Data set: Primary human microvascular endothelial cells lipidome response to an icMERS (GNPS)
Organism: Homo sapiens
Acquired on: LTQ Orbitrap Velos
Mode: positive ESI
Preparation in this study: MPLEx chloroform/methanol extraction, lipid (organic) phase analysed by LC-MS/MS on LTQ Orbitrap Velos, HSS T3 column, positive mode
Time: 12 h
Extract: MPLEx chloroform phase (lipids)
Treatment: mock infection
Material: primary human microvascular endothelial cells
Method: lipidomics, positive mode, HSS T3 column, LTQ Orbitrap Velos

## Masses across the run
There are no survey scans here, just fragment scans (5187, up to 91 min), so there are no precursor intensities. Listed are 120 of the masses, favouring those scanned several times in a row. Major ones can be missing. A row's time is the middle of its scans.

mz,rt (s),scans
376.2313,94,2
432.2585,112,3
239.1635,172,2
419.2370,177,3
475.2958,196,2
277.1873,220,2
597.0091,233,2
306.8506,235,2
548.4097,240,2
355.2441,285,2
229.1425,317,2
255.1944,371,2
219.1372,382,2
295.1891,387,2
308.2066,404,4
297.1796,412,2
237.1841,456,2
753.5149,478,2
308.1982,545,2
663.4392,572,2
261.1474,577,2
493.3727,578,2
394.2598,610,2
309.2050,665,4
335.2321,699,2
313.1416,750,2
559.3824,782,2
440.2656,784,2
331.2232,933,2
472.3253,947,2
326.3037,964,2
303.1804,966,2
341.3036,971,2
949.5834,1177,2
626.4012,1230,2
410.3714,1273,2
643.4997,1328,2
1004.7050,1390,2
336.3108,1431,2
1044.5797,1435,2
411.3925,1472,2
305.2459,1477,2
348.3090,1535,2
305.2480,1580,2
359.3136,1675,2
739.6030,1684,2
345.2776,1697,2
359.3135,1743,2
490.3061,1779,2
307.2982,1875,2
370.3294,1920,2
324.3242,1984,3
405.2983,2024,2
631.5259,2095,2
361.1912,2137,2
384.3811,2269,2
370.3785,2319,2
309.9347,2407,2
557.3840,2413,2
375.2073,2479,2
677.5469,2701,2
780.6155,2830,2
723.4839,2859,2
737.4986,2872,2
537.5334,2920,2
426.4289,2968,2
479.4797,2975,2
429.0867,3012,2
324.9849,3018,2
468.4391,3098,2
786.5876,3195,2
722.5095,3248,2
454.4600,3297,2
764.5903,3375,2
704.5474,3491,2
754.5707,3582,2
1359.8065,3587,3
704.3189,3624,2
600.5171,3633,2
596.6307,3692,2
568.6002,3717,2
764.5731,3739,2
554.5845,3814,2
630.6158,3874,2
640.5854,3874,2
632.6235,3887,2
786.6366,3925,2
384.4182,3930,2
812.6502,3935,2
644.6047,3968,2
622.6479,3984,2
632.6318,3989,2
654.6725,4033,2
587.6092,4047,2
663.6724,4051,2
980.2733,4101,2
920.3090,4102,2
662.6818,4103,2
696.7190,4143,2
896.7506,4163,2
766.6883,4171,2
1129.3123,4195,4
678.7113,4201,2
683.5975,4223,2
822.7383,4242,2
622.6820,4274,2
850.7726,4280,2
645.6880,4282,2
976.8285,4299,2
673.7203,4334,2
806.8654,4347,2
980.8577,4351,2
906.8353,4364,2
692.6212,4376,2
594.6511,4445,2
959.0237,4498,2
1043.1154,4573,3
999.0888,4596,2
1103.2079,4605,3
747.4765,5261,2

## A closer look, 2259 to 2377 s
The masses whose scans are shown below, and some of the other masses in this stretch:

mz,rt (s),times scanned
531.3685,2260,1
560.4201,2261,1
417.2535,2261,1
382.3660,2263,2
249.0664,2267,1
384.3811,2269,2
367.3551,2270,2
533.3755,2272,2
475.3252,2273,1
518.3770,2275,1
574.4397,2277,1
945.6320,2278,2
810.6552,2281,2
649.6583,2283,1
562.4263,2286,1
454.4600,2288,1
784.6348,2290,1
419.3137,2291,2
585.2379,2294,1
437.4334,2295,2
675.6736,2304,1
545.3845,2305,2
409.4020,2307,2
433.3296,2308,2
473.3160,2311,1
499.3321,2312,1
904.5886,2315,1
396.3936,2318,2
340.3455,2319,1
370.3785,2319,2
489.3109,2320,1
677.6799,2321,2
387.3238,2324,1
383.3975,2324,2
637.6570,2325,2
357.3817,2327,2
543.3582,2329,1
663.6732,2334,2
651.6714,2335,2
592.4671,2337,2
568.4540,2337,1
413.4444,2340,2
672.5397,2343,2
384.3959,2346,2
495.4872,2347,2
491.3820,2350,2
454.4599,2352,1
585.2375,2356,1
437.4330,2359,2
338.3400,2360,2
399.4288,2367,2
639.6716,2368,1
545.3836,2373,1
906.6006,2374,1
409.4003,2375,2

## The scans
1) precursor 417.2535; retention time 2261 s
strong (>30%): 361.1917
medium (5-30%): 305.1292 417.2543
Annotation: C25H38O3P+; most likely C25H37O3P as [M+H]+. No structure assigned. (p = 0.88). Class: Benzene and substituted derivatives.
Candidates for C25H37O3P [M+H]+, with the chance of each: CC(C)(C)c1ccc(OP(C)(=O)Oc2ccc(C(C)(C)C)cc2C(C)(C)C)cc1 (in silico) 0.08; Cc1ccc(OP(O)Oc2ccc(C(C)(C)C)cc2C(C)(C)C)c(C(C)(C)C)c1 0.05; Cc1cc(C(C)(C)C)ccc1OP(O)Oc1ccc(C(C)(C)C)cc1C(C)(C)C 0.04; none of these 0.83
Fragment ions: 305.1292: C17H22O3P+ (C8H16 lost); 361.1917: C21H30O3P+ (C4H8 lost); 417.2543: C25H38O3P+ precursor

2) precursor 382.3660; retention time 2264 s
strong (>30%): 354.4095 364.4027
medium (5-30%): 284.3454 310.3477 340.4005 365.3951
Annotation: Composition C24H48NO2+; not identified further. This scan alone may not settle the call. Some main peaks are unassigned, so the spectrum may be mixed.

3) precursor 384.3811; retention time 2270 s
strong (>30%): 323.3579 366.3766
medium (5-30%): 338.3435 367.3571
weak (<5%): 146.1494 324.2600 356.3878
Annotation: Tentative composition C24H50NO2+. This scan alone may not settle the call. Some main peaks are unassigned, so the spectrum may be mixed.

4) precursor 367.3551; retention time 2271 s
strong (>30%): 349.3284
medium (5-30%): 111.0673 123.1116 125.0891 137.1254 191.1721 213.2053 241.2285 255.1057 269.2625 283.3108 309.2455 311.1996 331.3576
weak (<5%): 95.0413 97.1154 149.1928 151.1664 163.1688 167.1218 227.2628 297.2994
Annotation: Composition C24H47O2+; not identified further. This scan alone may not settle the call. Some main peaks are unassigned, so the spectrum may be mixed.

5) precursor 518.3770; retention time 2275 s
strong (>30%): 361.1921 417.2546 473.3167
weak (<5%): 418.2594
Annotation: Candidate ion formulas, none certain: C38H48N+, score 0.25.

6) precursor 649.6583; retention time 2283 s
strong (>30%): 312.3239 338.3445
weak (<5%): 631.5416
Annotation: Composition C42H85N2O2+; not identified further. (p = 0.94). Class: Fatty Acyls.
Fragment ions: 312.3239: C20H42NO+

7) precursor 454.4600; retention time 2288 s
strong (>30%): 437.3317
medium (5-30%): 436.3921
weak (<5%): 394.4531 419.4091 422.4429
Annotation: Tentative composition C29H60NO2+. Some main peaks are unassigned, so the spectrum may be mixed.

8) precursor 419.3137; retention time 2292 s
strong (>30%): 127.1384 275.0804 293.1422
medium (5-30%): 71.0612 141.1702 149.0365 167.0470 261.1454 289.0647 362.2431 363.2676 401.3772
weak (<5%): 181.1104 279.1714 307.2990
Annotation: Tentative composition C26H43O4+. Some main peaks are unassigned, so the spectrum may be mixed.

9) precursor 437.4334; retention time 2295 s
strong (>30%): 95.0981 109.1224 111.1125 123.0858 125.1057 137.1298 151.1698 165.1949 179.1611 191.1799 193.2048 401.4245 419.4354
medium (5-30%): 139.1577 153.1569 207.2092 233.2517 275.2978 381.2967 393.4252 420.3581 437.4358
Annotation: Composition C29H57O2+; not identified further. This scan alone may not settle the call. Some main peaks are unassigned, so the spectrum may be mixed.

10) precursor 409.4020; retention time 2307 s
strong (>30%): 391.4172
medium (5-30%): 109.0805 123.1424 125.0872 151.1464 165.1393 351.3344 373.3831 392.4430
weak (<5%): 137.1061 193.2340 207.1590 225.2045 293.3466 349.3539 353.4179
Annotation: Composition C27H53O2+; not identified further. This scan alone may not settle the call. Some main peaks are unassigned, so the spectrum may be mixed.

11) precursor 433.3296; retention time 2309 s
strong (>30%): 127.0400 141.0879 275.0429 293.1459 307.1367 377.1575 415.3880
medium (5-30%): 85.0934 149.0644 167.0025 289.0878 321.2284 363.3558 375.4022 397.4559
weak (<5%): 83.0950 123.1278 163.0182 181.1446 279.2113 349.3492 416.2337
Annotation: Tentative composition C27H45O4+. This scan alone may not settle the call. Some main peaks are unassigned, so the spectrum may be mixed.

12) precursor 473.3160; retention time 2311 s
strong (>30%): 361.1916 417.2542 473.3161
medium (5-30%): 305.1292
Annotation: C29H46O3P+; most likely C29H45O3P as [M+H]+. No structure assigned. (p = 0.70). Class: Benzene and substituted derivatives.
Fragment ions: 305.1292: C17H22O3P+ (C12H24 lost); 361.1916: C21H30O3P+ (C8H16 lost); 417.2542: C25H38O3P+ (C4H8 lost); 473.3161: C29H46O3P+ precursor

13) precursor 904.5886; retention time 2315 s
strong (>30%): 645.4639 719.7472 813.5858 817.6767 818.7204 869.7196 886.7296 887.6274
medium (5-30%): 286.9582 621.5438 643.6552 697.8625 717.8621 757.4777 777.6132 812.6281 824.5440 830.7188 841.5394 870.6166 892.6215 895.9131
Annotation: Tentative composition C47H87NO13P+. Some main peaks are unassigned, so the spectrum may be mixed.

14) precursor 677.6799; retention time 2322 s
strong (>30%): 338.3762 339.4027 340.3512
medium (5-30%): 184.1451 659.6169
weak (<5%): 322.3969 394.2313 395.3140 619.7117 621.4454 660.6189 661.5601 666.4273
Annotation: Tentative composition C44H87N2O2+. What was isolated is the M+2 isotope of that ion.

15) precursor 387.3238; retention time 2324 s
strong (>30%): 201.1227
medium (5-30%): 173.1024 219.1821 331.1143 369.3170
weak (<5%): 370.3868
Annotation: Tentative composition C24H44NaO2+. This ion alone may not settle the call.

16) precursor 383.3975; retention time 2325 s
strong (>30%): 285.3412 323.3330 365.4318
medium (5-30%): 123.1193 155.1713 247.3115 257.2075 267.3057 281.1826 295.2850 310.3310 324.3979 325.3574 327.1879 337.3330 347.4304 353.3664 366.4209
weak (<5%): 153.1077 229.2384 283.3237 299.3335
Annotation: Tentative composition C24H51N2O+. This scan alone may not settle the call.

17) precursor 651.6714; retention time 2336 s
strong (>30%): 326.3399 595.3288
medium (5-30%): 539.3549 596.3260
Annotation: Composition C42H87N2O2+; not identified further. (p = 0.97).
Fragment ions: 326.3399: C21H44NO+

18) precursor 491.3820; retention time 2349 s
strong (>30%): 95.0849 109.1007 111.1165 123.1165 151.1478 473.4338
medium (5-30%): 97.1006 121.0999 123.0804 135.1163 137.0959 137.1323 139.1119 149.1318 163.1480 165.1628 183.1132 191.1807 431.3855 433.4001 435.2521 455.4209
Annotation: Low-mass fragments fit 165.1628 C12H21+, 163.1480 C12H19+, 151.1478 C11H19+, 149.1318 C11H17+, 139.1119 C9H15O+, 137.1323 C10H17+, 137.0959 C9H13O+, 135.1163 C10H15+, 123.1165 C9H15+, 123.0804 C8H11O+, 111.1165 C8H15+, 109.1007 C8H13+, 97.1006 C7H13+, 95.0849 C7H11+.

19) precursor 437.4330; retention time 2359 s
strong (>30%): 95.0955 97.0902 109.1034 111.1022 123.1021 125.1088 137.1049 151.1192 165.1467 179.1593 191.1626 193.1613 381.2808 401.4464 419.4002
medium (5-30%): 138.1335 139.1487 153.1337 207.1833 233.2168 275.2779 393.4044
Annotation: Composition C29H57O2+; not identified further. This scan alone may not settle the call. Some main peaks are unassigned, so the spectrum may be mixed.

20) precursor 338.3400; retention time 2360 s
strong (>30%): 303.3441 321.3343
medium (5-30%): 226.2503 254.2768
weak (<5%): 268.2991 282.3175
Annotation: Composition C22H44NO+; not identified further. This scan alone may not settle the call. Some main peaks are unassigned, so the spectrum may be mixed.

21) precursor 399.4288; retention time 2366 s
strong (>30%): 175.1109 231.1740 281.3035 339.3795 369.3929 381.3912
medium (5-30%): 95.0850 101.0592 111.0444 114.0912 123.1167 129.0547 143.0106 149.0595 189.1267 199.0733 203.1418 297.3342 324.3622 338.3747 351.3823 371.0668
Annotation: Low-mass fragments fit 129.0547 C6H9O3+, 123.1167 C9H15+, 114.0912 C6H12NO+, 111.0444 C6H7O2+, 95.0850 C7H11+.

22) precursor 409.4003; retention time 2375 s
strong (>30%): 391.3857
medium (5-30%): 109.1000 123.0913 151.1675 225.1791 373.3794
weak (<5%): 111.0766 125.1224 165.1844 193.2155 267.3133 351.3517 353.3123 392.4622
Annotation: Composition C27H53O2+; not identified further. This scan alone may not settle the call.

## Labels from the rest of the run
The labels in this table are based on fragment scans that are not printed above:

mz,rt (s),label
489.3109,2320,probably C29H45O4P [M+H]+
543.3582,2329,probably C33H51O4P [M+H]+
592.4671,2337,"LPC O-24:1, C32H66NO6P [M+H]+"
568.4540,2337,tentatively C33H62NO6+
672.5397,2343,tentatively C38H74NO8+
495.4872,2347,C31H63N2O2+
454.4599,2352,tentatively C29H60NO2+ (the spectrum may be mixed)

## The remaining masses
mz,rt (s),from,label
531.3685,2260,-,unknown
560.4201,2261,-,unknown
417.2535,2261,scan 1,probably C25H37O3P [M+H]+
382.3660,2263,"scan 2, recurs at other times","probably C24H48NO2+ (the spectrum may be mixed) (perhaps background, or a peak's tail)"
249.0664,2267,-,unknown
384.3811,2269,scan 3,tentatively C24H50NO2+ (the spectrum may be mixed)
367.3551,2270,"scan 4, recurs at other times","probably C24H47O2+ (the spectrum may be mixed) (perhaps background, or a peak's tail)"
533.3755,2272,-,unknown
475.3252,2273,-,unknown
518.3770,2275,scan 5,unknown
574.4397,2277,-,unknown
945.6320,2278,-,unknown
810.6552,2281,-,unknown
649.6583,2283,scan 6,C42H85N2O2+
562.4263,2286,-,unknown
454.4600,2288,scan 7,tentatively C29H60NO2+ (the spectrum may be mixed)
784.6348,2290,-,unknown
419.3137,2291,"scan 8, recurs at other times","tentatively C26H43O4+ (the spectrum may be mixed) (perhaps background, or a peak's tail)"
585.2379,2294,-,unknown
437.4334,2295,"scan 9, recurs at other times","probably C29H57O2+ (the spectrum may be mixed) (perhaps background, or a peak's tail)"
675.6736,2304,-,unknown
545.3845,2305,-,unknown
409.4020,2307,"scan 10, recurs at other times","probably C27H53O2+ (the spectrum may be mixed) (perhaps background, or a peak's tail)"
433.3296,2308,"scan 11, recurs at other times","tentatively C27H45O4+ (the spectrum may be mixed) (perhaps background, or a peak's tail)"
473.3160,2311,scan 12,probably C29H45O3P [M+H]+
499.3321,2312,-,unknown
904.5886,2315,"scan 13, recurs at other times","tentatively C47H87NO13P+ (the spectrum may be mixed) (perhaps background, or a peak's tail)"
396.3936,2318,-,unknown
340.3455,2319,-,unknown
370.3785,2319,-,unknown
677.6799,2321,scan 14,perhaps an isotope peak of C44H87N2O2+
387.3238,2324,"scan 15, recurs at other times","tentatively C24H44NaO2+ (perhaps background, or a peak's tail)"
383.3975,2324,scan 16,tentatively C24H51N2O+
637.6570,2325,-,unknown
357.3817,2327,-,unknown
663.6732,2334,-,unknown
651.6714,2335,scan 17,C42H87N2O2+
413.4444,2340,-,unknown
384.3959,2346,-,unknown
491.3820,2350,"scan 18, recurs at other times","unknown (perhaps background, or a peak's tail)"
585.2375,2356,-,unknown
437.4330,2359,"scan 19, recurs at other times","probably C29H57O2+ (the spectrum may be mixed) (perhaps background, or a peak's tail)"
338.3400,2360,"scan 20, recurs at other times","probably C22H44NO+ (the spectrum may be mixed) (perhaps background, or a peak's tail)"
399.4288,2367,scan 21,unknown
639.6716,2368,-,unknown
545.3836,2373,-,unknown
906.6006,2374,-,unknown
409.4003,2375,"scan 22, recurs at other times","probably C27H53O2+ (perhaps background, or a peak's tail)"